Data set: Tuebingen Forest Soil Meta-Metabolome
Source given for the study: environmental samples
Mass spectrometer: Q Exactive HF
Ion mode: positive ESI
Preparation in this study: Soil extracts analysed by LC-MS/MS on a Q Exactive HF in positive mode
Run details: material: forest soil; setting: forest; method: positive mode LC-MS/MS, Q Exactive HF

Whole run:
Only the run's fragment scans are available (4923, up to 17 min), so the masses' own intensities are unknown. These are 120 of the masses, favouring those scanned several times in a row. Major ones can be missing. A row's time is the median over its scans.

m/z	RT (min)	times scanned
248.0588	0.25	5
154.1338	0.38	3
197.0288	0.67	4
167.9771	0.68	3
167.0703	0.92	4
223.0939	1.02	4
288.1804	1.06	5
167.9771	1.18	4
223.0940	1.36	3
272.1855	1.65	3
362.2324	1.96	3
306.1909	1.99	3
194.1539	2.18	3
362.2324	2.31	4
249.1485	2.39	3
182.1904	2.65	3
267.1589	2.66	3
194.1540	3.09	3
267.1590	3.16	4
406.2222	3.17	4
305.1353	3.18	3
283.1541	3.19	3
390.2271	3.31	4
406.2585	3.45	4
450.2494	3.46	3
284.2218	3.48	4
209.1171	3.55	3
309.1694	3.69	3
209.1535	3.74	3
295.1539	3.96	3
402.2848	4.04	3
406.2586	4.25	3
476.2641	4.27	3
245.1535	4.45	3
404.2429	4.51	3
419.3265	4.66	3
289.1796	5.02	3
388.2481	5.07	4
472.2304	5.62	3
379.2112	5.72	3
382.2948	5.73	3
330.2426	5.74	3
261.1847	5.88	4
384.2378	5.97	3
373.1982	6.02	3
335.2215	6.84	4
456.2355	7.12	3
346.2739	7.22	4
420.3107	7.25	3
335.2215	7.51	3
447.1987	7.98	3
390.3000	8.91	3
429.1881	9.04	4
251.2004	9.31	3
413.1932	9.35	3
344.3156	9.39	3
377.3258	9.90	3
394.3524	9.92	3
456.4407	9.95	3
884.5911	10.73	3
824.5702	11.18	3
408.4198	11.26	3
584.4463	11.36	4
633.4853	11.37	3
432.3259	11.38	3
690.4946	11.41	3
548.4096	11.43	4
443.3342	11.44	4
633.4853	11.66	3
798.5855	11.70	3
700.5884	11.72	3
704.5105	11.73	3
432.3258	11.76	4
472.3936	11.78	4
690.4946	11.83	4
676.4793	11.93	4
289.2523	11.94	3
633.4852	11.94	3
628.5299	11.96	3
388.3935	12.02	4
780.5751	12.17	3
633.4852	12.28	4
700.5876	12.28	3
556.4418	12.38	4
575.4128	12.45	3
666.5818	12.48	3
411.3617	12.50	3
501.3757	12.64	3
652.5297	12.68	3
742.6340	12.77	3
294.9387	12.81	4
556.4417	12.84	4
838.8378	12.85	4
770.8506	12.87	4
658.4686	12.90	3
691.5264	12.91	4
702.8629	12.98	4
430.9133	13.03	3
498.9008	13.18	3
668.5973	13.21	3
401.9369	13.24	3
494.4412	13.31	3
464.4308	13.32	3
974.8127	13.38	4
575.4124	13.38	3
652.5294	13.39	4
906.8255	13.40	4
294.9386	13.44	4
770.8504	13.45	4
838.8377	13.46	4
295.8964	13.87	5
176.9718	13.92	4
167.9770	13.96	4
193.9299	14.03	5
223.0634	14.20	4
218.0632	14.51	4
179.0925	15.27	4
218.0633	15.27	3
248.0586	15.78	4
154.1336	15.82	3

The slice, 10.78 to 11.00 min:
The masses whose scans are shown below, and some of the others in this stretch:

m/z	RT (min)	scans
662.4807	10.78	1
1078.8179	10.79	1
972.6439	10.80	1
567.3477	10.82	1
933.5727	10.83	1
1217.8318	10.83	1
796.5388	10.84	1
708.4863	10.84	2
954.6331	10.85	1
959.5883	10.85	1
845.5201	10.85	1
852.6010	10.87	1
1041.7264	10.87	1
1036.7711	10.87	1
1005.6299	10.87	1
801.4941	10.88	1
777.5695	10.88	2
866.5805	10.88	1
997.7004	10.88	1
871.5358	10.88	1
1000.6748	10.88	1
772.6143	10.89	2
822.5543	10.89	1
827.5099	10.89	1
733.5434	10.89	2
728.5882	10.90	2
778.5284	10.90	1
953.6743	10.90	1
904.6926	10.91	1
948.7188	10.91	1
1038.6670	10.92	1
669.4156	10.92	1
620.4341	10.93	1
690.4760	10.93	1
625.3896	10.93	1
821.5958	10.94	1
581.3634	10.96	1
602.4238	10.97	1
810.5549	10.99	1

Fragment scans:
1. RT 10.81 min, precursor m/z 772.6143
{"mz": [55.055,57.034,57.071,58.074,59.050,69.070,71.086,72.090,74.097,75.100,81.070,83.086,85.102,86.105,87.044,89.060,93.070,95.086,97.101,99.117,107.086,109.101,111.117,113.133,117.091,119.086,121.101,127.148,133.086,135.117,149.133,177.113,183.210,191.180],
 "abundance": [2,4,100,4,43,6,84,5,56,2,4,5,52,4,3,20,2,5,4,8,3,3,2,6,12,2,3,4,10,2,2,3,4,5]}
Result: Ion formula C40H86NO12+; adduct and structure open. Confidence 0.95. Class: Organooxygen compounds.
Annotated peaks: 57.034: C3H5O+ | 57.071: C4H9+ | 59.050: C3H7O+ | 69.070: C5H9+ | 71.086: C5H11+ | 83.086: C6H11+ | 85.102: C6H13+ | 89.060: C4H9O2+ | 95.086: C7H11+ | 97.101: C7H13+ | 99.117: C7H15+ | 113.133: C8H17+ | 117.091: C6H13O2+ | 183.210: C13H27+ | 191.180: C14H23+

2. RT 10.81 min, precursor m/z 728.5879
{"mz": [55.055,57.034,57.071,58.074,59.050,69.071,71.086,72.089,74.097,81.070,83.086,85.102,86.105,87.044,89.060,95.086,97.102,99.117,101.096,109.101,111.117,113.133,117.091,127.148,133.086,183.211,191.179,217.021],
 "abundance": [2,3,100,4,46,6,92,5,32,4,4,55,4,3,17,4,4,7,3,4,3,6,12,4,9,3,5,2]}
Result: Ion formula C38H82NO11+; adduct and structure open. Confidence 0.97. Class: Organooxygen compounds.
Annotated peaks: 57.071: C4H9+ | 59.050: C3H7O+ | 69.071: C5H9+ | 71.086: C5H11+ | 83.086: C6H11+ | 85.102: C6H13+ | 97.102: C7H13+ | 99.117: C7H15+ | 113.133: C8H17+ | 117.091: C6H13O2+ | 127.148: C9H19+ | 191.179: C14H23+

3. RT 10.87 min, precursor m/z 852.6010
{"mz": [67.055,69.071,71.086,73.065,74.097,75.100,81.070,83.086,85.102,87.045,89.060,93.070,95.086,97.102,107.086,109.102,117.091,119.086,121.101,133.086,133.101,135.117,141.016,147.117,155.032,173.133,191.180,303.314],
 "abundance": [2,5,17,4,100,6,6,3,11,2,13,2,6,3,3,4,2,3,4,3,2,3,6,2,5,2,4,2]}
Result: Low-mass fragments fit 95.086 C7H11+, 89.060 C4H9O2+, 85.102 C6H13+, 81.070 C6H9+, 74.097 C4H12N+. No confident formula. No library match.

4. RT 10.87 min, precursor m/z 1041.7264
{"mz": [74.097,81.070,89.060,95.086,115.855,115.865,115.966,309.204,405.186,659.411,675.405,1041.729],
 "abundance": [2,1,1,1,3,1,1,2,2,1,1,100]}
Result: Ion formula probably C52H106NaO18+. Another ion of the same compound would help confirm this.

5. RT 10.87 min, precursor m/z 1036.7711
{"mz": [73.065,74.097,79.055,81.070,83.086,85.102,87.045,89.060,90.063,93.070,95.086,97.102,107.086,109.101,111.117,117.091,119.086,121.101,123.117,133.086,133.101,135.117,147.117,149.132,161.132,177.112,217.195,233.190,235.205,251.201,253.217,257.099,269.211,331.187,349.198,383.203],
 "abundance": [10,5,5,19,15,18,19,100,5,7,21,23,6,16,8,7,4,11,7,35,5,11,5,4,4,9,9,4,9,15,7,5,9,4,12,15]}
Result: Likely formula C52H106O18 ([M+NH4]+, ion C52H110NO18+). A better scan would help confirm this. Confidence 0.78.
Annotated peaks: 73.065: C4H9O+ | 79.055: C6H7+ | 81.070: C6H9+ | 83.086: C6H11+ | 85.102: C6H13+ | 87.045: C4H7O2+ | 89.060: C4H9O2+ | 93.070: C7H9+ | 95.086: C7H11+ | 97.102: C7H13+ | 107.086: C8H11+ | 109.101: C8H13+ | 111.117: C8H15+ | 117.091: C6H13O2+ | 119.086: C9H11+ | 161.132: C12H17+ | 177.112: C8H17O4+ | 217.195: C16H25+ | 235.205: C16H27O+ | 251.201: C16H27O2+ | 253.217: C16H29O2+ | 269.211: C16H29O3+
Chance of each structure for C52H106O18 [M+NH4]+: CCCCCCCCCCCCCCCCCCOCCOCCOCCOCCOCCOCCOCCOCCOCCOCCOCCOCCOCCOCCOCCOCCOCCO 35% | other 65%

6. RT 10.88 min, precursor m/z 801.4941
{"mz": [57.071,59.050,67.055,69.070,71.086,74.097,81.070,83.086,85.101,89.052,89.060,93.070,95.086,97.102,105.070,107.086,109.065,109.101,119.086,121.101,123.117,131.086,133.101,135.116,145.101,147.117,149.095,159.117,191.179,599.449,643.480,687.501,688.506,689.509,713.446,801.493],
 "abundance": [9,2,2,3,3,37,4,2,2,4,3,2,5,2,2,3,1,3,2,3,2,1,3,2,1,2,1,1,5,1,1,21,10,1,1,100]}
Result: Low-mass fragments fit 119.086 C9H11+, 109.101 C8H13+, 107.086 C8H11+, 95.086 C7H11+, 93.070 C7H9+, 89.060 C4H9O2+, 83.086 C6H11+, 81.070 C6H9+, 74.097 C4H12N+, 71.086 C5H11+, 69.070 C5H9+, 59.050 C3H7O+. No confident formula. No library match.

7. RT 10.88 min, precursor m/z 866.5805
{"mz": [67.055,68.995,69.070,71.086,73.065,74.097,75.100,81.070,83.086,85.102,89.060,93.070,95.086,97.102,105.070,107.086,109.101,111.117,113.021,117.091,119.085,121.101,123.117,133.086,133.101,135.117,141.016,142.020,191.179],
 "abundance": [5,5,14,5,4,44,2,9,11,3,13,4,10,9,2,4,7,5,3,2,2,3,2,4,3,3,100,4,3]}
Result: Low-mass fragments fit 111.117 C8H15+, 109.101 C8H13+, 97.102 C7H13+, 95.086 C7H11+, 89.060 C4H9O2+, 83.086 C6H11+, 81.070 C6H9+, 74.097 C4H12N+, 69.070 C5H9+. No confident formula. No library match.

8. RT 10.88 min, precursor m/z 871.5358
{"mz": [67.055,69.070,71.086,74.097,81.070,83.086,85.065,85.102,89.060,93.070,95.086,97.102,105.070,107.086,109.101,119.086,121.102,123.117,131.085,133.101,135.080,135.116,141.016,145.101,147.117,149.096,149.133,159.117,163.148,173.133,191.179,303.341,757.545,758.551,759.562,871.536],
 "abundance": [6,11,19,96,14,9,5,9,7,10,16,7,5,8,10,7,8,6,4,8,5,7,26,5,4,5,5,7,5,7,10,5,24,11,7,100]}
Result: Low-mass fragments fit 149.133 C11H17+, 149.096 C10H13O+, 135.080 C9H11O+, 119.086 C9H11+, 109.101 C8H13+, 107.086 C8H11+, 105.070 C8H9+, 97.102 C7H13+, 95.086 C7H11+, 93.070 C7H9+, 89.060 C4H9O2+, 85.102 C6H13+, 85.065 C5H9O+, 83.086 C6H11+, 81.070 C6H9+, 74.097 C4H12N+, 69.070 C5H9+, 67.055 C5H7+. No confident formula. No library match.

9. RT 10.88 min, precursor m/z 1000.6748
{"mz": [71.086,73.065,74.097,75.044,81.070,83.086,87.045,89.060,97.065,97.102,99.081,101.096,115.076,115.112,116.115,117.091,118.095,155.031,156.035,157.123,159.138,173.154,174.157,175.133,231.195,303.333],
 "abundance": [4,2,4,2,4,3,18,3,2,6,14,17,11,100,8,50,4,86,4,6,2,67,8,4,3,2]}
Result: Low-mass fragments fit 173.154 C10H21O2+, 157.123 C9H17O2+, 117.091 C6H13O2+, 115.112 C7H15O+, 115.076 C6H11O2+, 101.096 C6H13O+, 99.081 C6H11O+, 97.102 C7H13+, 87.045 C4H7O2+. No confident formula. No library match.

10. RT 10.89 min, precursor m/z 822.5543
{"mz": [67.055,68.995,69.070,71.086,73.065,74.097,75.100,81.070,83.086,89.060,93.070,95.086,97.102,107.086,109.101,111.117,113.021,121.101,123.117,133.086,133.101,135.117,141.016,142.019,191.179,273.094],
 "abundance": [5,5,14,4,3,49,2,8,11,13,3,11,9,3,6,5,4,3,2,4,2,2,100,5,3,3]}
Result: Low-mass fragments fit 109.101 C8H13+, 97.102 C7H13+, 95.086 C7H11+, 89.060 C4H9O2+, 83.086 C6H11+, 81.070 C6H9+, 74.097 C4H12N+. No confident formula. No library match.

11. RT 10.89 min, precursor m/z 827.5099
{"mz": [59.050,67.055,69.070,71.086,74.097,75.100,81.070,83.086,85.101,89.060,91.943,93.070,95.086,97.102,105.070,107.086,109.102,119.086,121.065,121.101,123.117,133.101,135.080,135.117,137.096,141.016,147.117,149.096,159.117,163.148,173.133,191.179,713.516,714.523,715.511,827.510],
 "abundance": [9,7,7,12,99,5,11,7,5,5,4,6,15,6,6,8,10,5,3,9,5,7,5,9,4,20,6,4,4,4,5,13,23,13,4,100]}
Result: Low-mass fragments fit 119.086 C9H11+, 109.102 C8H13+, 107.086 C8H11+, 105.070 C8H9+, 97.102 C7H13+, 95.086 C7H11+, 93.070 C7H9+, 85.101 C6H13+, 83.086 C6H11+, 81.070 C6H9+, 74.097 C4H12N+, 71.086 C5H11+. No confident formula. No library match.

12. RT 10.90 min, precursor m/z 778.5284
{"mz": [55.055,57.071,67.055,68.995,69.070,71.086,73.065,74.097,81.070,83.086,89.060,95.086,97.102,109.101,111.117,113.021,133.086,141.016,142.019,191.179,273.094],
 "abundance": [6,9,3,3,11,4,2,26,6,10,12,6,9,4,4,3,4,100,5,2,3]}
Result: Low-mass fragments fit 97.102 C7H13+, 95.086 C7H11+, 89.060 C4H9O2+, 83.086 C6H11+, 81.070 C6H9+, 74.097 C4H12N+. No confident formula. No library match.

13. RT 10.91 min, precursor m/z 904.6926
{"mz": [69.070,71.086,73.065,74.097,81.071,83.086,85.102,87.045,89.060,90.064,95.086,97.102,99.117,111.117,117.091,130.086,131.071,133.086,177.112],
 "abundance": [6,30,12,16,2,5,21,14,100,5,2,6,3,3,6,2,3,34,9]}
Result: Likely formula C46H94O15 ([M+NH4]+, ion C46H98NO15+). Confidence 0.94. Class: Organooxygen compounds.
Annotated peaks: 69.070: C5H9+ | 71.086: C5H11+ | 73.065: C4H9O+ | 83.086: C6H11+ | 85.102: C6H13+ | 87.045: C4H7O2+ | 89.060: C4H9O2+ | 97.102: C7H13+ | 117.091: C6H13O2+ | 177.112: C8H17O4+
Chance of each structure for C46H94O15 [M+NH4]+: CCCCCCCCCCCCCCCCCCOCCOCCOCCOCCOCCOCCOCCOCCOCCOCCOCCOCCOCCOCCO 49% | other 51%

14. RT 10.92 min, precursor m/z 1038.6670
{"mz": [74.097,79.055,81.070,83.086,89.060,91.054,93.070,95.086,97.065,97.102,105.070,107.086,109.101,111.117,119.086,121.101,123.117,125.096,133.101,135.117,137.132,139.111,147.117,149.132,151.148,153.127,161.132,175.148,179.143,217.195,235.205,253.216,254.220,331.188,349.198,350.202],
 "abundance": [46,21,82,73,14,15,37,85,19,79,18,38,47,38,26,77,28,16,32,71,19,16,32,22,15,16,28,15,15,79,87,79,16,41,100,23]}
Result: Low-mass fragments fit 153.127 C10H17O+, 149.132 C11H17+, 137.132 C10H17+, 125.096 C8H13O+, 119.086 C9H11+, 111.117 C8H15+, 109.101 C8H13+, 107.086 C8H11+, 105.070 C8H9+, 97.102 C7H13+, 97.065 C6H9O+, 95.086 C7H11+, 93.070 C7H9+, 91.054 C7H7+, 89.060 C4H9O2+, 83.086 C6H11+, 81.070 C6H9+, 79.055 C6H7+, 74.097 C4H12N+. Possible markers: 91.054 (benzyl or tropylium). No confident formula. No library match.

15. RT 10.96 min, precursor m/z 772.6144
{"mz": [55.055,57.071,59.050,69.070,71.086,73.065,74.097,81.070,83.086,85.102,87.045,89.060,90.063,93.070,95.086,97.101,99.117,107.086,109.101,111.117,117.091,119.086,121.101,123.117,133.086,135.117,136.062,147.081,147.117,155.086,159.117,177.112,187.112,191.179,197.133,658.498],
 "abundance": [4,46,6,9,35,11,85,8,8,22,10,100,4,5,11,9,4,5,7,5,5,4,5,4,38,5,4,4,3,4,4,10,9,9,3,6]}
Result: Ion formula C40H86NO12+; adduct and structure open. Confidence 0.95. Class: Organooxygen compounds.
Annotated peaks: 57.071: C4H9+ | 59.050: C3H7O+ | 69.070: C5H9+ | 71.086: C5H11+ | 73.065: C4H9O+ | 81.070: C6H9+ | 83.086: C6H11+ | 85.102: C6H13+ | 87.045: C4H7O2+ | 89.060: C4H9O2+ | 93.070: C7H9+ | 95.086: C7H11+ | 97.101: C7H13+ | 99.117: C7H15+ | 107.086: C8H11+ | 109.101: C8H13+ | 111.117: C8H15+ | 117.091: C6H13O2+ | 119.086: C9H11+ | 177.112: C8H17O4+ | 187.112: C13H15O+ | 191.179: C14H23+

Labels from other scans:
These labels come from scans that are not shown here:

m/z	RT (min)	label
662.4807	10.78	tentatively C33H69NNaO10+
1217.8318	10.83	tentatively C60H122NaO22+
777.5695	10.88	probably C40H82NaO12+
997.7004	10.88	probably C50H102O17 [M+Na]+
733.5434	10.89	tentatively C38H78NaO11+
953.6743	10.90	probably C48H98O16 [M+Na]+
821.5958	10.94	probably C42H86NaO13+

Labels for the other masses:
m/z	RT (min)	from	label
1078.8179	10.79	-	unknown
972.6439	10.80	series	probably a PEG-type polymer or detergent, one of a series 44.026 Da apart in neutral mass
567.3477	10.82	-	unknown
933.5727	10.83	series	probably a PEG-type polymer or detergent, one of a series 44.026 Da apart in neutral mass
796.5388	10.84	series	probably a PEG-type polymer or detergent, one of a series 44.026 Da apart in neutral mass
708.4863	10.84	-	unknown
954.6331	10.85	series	probably a PEG-type polymer or detergent, one of a series 44.026 Da apart in neutral mass
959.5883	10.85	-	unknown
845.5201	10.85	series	probably a PEG-type polymer or detergent, one of a series 44.026 Da apart in neutral mass
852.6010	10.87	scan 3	unknown
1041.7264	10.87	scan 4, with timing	probably [M+Na]+ of the molecule that gives 1036.7711 (C52H106O18)
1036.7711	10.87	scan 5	probably C52H106O18 [M+NH4]+
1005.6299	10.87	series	probably a PEG-type polymer or detergent, one of a series 44.026 Da apart in neutral mass
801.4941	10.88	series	probably a PEG-type polymer or detergent, one of a series 44.026 Da apart in neutral mass
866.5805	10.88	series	probably a PEG-type polymer or detergent, one of a series 44.026 Da apart in neutral mass
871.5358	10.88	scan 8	unknown
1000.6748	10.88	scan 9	unknown
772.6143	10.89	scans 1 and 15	C40H86NO12+
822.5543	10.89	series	probably a PEG-type polymer or detergent, one of a series 44.026 Da apart in neutral mass
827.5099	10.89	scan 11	unknown
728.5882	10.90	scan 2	C38H82NO11+
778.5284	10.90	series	probably a PEG-type polymer or detergent, one of a series 44.026 Da apart in neutral mass
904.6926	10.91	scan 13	probably C46H94O15 [M+NH4]+
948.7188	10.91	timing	probably [M+NH4]+ of the molecule that gives 953.6743 (C48H98O16)
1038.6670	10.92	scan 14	unknown
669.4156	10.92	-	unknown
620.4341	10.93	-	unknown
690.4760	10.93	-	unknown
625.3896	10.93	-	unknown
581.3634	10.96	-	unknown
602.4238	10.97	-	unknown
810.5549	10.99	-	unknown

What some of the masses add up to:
- At 10.87 min, 2 masses probably come from one molecule, C52H106O18: 1036.7711 [M+NH4]+ and 1041.7264 [M+Na]+.
- At 10.90 min, 2 masses probably come from one molecule, C48H98O16: 953.6743 [M+Na]+ and 948.7188 [M+NH4]+.